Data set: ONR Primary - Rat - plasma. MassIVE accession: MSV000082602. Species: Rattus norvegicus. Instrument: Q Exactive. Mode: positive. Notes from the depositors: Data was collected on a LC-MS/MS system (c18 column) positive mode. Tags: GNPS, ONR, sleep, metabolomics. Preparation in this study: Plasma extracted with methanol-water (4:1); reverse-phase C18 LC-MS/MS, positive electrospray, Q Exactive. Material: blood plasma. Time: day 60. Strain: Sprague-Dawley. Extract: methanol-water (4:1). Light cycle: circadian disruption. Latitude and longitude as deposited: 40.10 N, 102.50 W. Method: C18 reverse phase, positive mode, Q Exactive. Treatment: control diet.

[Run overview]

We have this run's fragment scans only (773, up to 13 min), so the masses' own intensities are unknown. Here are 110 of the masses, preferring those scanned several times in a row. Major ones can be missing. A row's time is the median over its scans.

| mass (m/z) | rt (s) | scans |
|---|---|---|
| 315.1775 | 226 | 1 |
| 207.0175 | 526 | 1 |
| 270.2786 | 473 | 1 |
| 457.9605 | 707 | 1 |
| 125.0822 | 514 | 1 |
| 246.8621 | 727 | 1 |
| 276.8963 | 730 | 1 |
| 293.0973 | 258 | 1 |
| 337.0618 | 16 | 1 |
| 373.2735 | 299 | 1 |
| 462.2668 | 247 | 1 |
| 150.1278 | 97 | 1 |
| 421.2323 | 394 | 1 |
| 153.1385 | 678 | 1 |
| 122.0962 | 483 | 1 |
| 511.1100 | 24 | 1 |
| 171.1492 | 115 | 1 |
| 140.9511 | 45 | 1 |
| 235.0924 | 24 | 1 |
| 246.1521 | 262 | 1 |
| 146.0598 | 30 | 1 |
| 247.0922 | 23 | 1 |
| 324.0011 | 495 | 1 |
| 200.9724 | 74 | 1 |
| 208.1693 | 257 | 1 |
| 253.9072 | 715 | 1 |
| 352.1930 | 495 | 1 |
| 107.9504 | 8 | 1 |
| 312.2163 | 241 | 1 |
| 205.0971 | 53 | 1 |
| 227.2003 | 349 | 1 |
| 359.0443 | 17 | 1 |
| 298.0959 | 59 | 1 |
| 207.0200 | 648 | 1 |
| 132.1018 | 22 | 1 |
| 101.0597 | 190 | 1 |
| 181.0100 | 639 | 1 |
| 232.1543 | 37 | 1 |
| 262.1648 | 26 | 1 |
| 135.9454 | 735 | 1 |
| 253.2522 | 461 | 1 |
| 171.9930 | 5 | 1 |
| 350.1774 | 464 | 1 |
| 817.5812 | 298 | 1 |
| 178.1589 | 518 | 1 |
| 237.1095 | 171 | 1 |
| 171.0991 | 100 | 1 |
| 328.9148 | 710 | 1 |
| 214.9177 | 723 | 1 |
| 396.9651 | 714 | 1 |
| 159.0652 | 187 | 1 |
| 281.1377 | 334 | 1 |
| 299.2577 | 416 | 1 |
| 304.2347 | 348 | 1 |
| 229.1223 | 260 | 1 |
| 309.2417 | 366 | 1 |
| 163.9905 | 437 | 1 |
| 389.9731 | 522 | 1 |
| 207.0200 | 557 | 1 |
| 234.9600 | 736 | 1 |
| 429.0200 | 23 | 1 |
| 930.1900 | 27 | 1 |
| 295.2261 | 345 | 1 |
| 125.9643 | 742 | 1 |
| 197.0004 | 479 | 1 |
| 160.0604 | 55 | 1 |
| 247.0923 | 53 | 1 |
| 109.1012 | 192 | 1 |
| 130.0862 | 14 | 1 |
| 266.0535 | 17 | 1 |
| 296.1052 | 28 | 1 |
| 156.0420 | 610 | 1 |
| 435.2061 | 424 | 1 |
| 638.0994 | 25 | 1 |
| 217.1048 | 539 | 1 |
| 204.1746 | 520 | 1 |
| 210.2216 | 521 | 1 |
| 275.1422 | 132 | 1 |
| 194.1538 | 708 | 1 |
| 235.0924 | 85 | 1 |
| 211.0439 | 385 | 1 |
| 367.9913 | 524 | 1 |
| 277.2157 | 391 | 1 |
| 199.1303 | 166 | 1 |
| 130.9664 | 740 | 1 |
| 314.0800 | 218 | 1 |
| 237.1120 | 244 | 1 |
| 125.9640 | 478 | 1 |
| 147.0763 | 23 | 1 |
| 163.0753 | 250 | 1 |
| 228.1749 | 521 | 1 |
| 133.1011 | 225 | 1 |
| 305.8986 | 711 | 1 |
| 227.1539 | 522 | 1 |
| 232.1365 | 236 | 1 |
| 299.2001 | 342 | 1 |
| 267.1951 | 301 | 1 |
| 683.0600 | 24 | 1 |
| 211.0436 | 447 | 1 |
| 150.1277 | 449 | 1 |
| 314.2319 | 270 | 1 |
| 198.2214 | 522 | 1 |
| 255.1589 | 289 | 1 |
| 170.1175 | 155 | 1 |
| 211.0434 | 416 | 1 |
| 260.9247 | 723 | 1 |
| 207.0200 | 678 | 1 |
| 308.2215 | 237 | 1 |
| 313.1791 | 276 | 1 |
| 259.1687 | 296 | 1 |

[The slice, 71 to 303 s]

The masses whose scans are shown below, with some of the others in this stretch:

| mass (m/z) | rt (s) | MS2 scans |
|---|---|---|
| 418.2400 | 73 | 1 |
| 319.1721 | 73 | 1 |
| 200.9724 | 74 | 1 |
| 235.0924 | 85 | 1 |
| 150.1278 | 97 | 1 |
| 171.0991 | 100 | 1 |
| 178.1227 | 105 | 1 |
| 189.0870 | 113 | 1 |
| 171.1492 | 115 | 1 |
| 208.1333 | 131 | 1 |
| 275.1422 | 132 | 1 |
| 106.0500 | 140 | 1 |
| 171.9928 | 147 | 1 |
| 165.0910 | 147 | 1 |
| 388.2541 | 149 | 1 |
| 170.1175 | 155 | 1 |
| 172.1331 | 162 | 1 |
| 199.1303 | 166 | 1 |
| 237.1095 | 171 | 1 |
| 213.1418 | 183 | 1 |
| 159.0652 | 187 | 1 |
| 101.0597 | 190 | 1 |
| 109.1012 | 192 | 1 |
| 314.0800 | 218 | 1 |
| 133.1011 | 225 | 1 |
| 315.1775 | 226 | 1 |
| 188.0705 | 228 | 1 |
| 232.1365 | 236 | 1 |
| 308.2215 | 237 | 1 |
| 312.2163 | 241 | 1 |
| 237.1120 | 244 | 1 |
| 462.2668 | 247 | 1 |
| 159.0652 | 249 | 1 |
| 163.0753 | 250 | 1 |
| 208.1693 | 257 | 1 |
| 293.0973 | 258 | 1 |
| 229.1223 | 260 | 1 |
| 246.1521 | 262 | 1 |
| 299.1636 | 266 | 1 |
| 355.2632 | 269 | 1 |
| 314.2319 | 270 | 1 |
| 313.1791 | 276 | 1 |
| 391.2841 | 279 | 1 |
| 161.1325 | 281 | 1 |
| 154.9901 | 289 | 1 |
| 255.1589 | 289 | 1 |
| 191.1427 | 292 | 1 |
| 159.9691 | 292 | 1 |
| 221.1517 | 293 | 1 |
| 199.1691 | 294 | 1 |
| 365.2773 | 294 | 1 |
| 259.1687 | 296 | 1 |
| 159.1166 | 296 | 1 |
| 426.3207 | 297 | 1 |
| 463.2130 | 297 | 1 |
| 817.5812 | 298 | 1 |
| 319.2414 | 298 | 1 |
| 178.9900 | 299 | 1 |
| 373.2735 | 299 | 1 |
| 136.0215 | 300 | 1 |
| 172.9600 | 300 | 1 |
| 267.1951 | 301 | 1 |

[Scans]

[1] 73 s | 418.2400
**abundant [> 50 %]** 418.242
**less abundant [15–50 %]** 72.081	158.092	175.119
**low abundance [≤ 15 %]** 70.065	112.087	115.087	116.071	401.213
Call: Ion C16H32N7O6+, likely [M+H]+ of C16H31N7O6; structure open. Confidence 0.72.
Peak formulas, by exact mass: m/z 70.065 C4H8N+; m/z 72.081 C4H10N+; m/z 112.087 C5H10N3+; m/z 115.087 C5H11N2O+; m/z 116.071 C5H10NO2+; m/z 158.092 C6H12N3O2+; m/z 175.119 C6H15N4O2+; m/z 401.213 C16H29N6O6+; m/z 418.242 precursor

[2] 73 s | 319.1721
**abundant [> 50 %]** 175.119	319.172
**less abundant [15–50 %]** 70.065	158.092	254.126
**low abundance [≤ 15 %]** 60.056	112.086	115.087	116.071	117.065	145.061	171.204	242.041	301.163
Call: Tentatively Gly-Ser-Arg, NCC(=O)NC(CO)C(=O)NC(CCCN=C(N)N)C(=O)O or a related isomer (C11H22N6O5, [M+H]+). Confidence 0.53.
Peak formulas, by exact mass: m/z 70.065 C4H8N+; m/z 112.086 C5H10N3+; m/z 115.087 C5H11N2O+; m/z 116.071 C5H10NO2+; m/z 117.065 C4H9N2O2+; m/z 145.061 C5H9N2O3+; m/z 158.092 C6H12N3O2+; m/z 175.119 C6H15N4O2+; m/z 319.172 precursor

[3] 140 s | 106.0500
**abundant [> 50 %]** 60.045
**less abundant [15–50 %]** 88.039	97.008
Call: Likely SERINE, NC(CO)C(=O)O (C3H7NO3, [M+H]+). Confidence 0.86.
Chance of each structure for C3H7NO3 [M+H]+: SERINE, NC(CO)C(=O)O, p=0.86; other, p=0.14
Peak formulas, by exact mass: m/z 60.045 C2H6NO+; m/z 88.039 C3H6NO2+

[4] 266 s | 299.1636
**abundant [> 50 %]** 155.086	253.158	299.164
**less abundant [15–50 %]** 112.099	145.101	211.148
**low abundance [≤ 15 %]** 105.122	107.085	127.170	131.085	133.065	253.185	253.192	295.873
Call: Ion formula C19H23O3+; adduct and structure open. Confidence 1.00.
Peak formulas, by exact mass: m/z 107.085 C8H11+; m/z 131.085 C10H11+; m/z 133.065 C9H9O+; m/z 145.101 C11H13+; m/z 155.086 C12H11+; m/z 211.148 C16H19+; m/z 253.158 C18H21O+; m/z 299.164 precursor

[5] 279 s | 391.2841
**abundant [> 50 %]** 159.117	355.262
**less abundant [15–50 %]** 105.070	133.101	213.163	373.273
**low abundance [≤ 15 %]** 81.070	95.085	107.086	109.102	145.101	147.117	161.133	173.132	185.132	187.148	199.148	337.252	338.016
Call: Ion formula C24H39O4+; adduct and structure open. Confidence 1.00. Likely class: Steroids and steroid derivatives.
Peak formulas, by exact mass: m/z 81.070 C6H9+; m/z 95.085 C7H11+; m/z 105.070 C8H9+; m/z 107.086 C8H11+; m/z 109.102 C8H13+; m/z 133.101 C10H13+; m/z 145.101 C11H13+; m/z 147.117 C11H15+; m/z 159.117 C12H15+; m/z 161.133 C12H17+; m/z 173.132 C13H17+; m/z 185.132 C14H17+; m/z 187.148 C14H19+; m/z 199.148 C15H19+; m/z 213.163 C16H21+; m/z 337.252 C24H33O+; m/z 355.262 C24H35O2+; m/z 373.273 C24H37O3+

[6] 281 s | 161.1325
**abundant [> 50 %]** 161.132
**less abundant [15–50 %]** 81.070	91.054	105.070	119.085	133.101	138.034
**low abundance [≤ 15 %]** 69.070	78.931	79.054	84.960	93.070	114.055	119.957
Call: Ion formula C12H17+; adduct and structure open. Confidence 1.00.
Chance of each structure for C12H18O [M+H-H2O]+: CC1(C)C2CC=C(C3(O)CC3)C1C2, p=0.13; 2-ethenyl-6-ethylidenebicyclo[2.2.2]octan-2-ol, C=CC1(O)CC2CCC1C(=CC)C2, p=0.08; other, p=0.79
Peak formulas, by exact mass: m/z 69.070 C5H9+; m/z 79.054 C6H7+; m/z 81.070 C6H9+; m/z 91.054 C7H7+; m/z 93.070 C7H9+; m/z 105.070 C8H9+; m/z 119.085 C9H11+; m/z 133.101 C10H13+; m/z 161.132 precursor

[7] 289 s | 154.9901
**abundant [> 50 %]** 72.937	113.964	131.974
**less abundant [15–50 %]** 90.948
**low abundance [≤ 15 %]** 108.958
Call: Reads as inorganic or metal-containing ion. Confidence 0.80.

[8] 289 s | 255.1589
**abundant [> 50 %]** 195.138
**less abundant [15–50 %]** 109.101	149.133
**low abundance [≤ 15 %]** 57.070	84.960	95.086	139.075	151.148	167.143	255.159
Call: Ion C14H23O4+, likely [M+H]+ of C14H22O4; structure open. Confidence 0.90.
Peak formulas, by exact mass: m/z 57.070 C4H9+; m/z 95.086 C7H11+; m/z 109.101 C8H13+; m/z 139.075 C8H11O2+; m/z 149.133 C11H17+; m/z 151.148 C11H19+; m/z 167.143 C11H19O+; m/z 195.138 C12H19O2+; m/z 255.159 precursor

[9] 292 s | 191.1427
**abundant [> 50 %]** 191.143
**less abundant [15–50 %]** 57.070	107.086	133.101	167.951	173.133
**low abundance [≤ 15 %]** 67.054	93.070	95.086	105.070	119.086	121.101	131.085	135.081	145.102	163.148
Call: Ion C13H19O+, likely [M+H]+ of C13H18O; structure open. Confidence 0.83.
Chance of each structure for C13H18O [M+H]+: 2-tert-butyl-4,6-dimethylbenzaldehyde, Cc1cc(C)c(C=O)c(C(C)(C)C)c1, p=0.06; 2-tert-butyl-4,5-dimethylbenzaldehyde, Cc1cc(C=O)c(C(C)(C)C)cc1C, p=0.05; other, p=0.89
Peak formulas, by exact mass: m/z 57.070 C4H9+; m/z 67.054 C5H7+; m/z 93.070 C7H9+; m/z 95.086 C7H11+; m/z 105.070 C8H9+; m/z 107.086 C8H11+; m/z 119.086 C9H11+; m/z 121.101 C9H13+; m/z 131.085 C10H11+; m/z 133.101 C10H13+; m/z 135.081 C9H11O+; m/z 145.102 C11H13+; m/z 163.148 C12H19+; m/z 173.133 C13H17+; m/z 191.143 precursor

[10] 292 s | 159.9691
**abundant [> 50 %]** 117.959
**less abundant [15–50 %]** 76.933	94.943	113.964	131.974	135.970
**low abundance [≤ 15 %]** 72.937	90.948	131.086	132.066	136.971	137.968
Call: Reads as inorganic or metal-containing ion. Confidence 0.80.

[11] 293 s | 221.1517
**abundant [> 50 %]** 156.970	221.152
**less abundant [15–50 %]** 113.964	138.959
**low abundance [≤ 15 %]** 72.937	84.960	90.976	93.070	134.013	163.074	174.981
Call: Ion formula C12H22NaO2+; adduct and structure open. This ion alone may not settle the call. Some main peaks are unassigned, so the spectrum may be mixed.

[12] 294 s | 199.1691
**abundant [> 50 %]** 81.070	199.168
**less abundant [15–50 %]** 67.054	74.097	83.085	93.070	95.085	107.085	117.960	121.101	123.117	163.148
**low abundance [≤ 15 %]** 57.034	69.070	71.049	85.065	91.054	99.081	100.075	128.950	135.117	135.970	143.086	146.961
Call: Ion C12H23O2+, likely [M+H]+ of C12H22O2; structure open. Confidence 0.88.
Peak formulas, by exact mass: m/z 57.034 C3H5O+; m/z 67.054 C5H7+; m/z 69.070 C5H9+; m/z 71.049 C4H7O+; m/z 81.070 C6H9+; m/z 83.085 C6H11+; m/z 85.065 C5H9O+; m/z 91.054 C7H7+; m/z 93.070 C7H9+; m/z 95.085 C7H11+; m/z 99.081 C6H11O+; m/z 107.085 C8H11+; m/z 121.101 C9H13+; m/z 123.117 C9H15+; m/z 135.117 C10H15+; m/z 163.148 C12H19+; m/z 199.168 precursor

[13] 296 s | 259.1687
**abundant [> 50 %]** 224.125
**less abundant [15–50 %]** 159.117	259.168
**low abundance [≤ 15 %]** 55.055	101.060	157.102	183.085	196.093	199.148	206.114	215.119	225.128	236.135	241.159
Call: Ion formula C17H23O2+; adduct and structure open. Some main peaks are unassigned, so the spectrum may be mixed.

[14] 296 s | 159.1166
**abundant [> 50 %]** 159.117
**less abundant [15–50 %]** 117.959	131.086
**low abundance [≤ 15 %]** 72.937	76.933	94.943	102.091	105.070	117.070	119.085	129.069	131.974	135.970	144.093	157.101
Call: Ion formula C12H15+; adduct and structure open. This scan alone may not settle the call.

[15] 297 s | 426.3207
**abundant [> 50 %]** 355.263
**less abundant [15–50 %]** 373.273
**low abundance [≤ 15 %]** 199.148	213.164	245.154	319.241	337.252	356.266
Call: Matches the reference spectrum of cholic acid. Formula C24H40O5, ion [M+NH4]+, structure CC(CCC(=O)O)C1CCC2C3C(O)CC4CC(O)CCC4(C)C3CC(O)C12C. Belongs to Steroids and steroid derivatives.
Peak formulas, by exact mass: m/z 199.148 C15H19+; m/z 213.164 C16H21+; m/z 337.252 C24H33O+; m/z 355.263 C24H35O2+; m/z 373.273 C24H37O3+

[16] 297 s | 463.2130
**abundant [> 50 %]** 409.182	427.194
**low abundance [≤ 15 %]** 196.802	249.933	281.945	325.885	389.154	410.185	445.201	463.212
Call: Precursor loses 3 H2O to 409.182. Ranked ion formulas (unconfirmed): C16H35N2O13+ 0.14.

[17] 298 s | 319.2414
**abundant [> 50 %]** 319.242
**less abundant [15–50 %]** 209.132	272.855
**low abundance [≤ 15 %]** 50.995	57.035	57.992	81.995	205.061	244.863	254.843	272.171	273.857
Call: Tentative composition C24H31+. This scan alone may not settle the call.

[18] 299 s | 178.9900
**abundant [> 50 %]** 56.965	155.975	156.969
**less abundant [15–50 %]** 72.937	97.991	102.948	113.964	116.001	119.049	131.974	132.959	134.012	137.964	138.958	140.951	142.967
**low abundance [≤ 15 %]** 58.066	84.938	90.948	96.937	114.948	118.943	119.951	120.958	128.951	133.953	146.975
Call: Reads as inorganic or metal-containing ion. Confidence 0.80.

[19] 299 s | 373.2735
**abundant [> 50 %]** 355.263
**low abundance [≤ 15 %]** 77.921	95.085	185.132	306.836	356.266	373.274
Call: Appears at about the same time as scan 15, and together they fit one molecule, C24H40O5, as [M+NH4]+ there and [M+H-2H2O]+ here. So this ion is probably C24H37O3+.
Peak formulas, by exact mass: m/z 95.085 C7H11+; m/z 185.132 C14H17+; m/z 355.263 C24H35O2+; m/z 373.274 precursor

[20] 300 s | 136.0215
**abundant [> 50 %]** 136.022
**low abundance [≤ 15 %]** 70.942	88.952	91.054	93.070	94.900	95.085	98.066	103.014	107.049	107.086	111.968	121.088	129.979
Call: Unknown.

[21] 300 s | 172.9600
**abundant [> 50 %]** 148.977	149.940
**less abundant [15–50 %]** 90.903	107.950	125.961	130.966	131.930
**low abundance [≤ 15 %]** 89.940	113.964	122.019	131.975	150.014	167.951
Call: Reads as inorganic or metal-containing ion. Confidence 0.80.

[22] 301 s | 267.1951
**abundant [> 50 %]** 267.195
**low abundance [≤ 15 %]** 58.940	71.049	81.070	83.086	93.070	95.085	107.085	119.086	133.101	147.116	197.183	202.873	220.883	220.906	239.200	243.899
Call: Tentative composition C16H27O3+. This scan alone may not settle the call. Confidence 0.73.
Peak formulas, by exact mass: m/z 71.049 C4H7O+; m/z 81.070 C6H9+; m/z 83.086 C6H11+; m/z 93.070 C7H9+; m/z 95.085 C7H11+; m/z 107.085 C8H11+; m/z 119.086 C9H11+; m/z 133.101 C10H13+; m/z 147.116 C11H15+; m/z 239.200 C15H27O2+; m/z 267.195 precursor

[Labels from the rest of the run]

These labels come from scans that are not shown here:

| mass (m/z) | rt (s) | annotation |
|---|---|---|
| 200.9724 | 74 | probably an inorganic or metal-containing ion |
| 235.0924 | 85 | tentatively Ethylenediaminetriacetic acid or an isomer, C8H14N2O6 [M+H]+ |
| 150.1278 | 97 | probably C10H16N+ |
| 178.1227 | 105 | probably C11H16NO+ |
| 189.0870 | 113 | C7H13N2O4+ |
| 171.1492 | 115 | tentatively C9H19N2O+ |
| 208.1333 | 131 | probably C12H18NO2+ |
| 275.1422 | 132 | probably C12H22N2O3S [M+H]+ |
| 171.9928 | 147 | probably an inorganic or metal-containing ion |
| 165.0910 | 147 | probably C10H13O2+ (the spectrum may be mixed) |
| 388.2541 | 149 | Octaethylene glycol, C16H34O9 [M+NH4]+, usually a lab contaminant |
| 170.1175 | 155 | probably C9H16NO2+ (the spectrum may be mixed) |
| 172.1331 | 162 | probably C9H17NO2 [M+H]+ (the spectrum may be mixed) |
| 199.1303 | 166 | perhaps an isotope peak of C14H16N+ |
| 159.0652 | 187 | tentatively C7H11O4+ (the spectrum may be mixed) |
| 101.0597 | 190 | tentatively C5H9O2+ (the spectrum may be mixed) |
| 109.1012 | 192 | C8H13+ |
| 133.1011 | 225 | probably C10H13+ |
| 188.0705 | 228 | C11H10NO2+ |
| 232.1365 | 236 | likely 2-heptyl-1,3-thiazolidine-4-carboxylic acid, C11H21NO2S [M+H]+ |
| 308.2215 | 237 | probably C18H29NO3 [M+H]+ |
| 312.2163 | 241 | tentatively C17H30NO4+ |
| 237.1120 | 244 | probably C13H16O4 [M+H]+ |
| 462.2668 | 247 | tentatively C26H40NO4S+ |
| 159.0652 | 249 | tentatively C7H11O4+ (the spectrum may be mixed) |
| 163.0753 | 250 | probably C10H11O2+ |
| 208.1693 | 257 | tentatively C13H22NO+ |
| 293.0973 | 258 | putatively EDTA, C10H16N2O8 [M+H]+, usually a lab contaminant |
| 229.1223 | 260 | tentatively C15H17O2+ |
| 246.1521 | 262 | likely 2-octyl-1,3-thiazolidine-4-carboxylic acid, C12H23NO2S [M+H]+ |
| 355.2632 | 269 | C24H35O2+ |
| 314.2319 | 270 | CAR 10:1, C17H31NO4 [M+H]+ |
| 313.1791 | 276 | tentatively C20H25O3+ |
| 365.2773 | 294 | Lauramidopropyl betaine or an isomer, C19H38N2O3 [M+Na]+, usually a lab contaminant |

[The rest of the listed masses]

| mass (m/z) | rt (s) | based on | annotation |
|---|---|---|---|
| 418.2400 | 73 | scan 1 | probably C16H31N7O6 [M+H]+ |
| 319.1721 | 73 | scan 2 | tentatively Gly-Ser-Arg or an isomer, C11H22N6O5 [M+H]+ |
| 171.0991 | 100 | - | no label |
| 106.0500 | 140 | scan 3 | likely SERINE, C3H7NO3 [M+H]+ |
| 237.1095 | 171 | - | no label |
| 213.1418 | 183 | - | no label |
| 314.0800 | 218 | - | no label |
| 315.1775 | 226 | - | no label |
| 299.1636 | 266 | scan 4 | C19H23O3+ |
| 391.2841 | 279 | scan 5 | C24H39O4+ |
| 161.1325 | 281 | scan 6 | C12H17+ |
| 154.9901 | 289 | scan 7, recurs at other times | probably an inorganic or metal-containing ion (perhaps background, or a peak's tail) |
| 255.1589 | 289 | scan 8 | probably C14H22O4 [M+H]+ |
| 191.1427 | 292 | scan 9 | probably C13H18O [M+H]+ |
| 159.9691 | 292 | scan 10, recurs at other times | probably an inorganic or metal-containing ion (perhaps background, or a peak's tail) |
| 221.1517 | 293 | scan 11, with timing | probably [M+Na]+ of the molecule that gives 199.1691 (C12H22O2) |
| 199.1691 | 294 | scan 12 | probably C12H22O2 [M+H]+ |
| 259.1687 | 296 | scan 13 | probably C17H23O2+ (the spectrum may be mixed) |
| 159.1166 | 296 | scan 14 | probably C12H15+ |
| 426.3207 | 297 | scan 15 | putatively cholic acid, C24H40O5 [M+NH4]+ |
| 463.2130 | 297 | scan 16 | no label |
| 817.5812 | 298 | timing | probably [2M+H]+ of the molecule that gives 426.3207 (putatively cholic acid) |
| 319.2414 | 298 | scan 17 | tentatively C24H31+ |
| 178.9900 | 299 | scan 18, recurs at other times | probably an inorganic or metal-containing ion (perhaps background, or a peak's tail) |
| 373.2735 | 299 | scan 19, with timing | probably [M+H-2H2O]+ of the molecule that gives 426.3207 (putatively cholic acid) |
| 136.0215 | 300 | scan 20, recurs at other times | no label (perhaps background, or a peak's tail) |
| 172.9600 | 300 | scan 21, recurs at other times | probably an inorganic or metal-containing ion (perhaps background, or a peak's tail) |
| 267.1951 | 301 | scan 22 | tentatively C16H27O3+ |

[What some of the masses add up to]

- At 294 s, 2 masses probably come from one molecule, C12H22O2: 199.1691 [M+H]+ and 221.1517 [M+Na]+.
- At 297 s, 3 masses probably come from one molecule, putatively cholic acid (C24H40O5): 426.3207 [M+NH4]+, 373.2735 [M+H-2H2O]+ and 817.5812 [2M+H]+.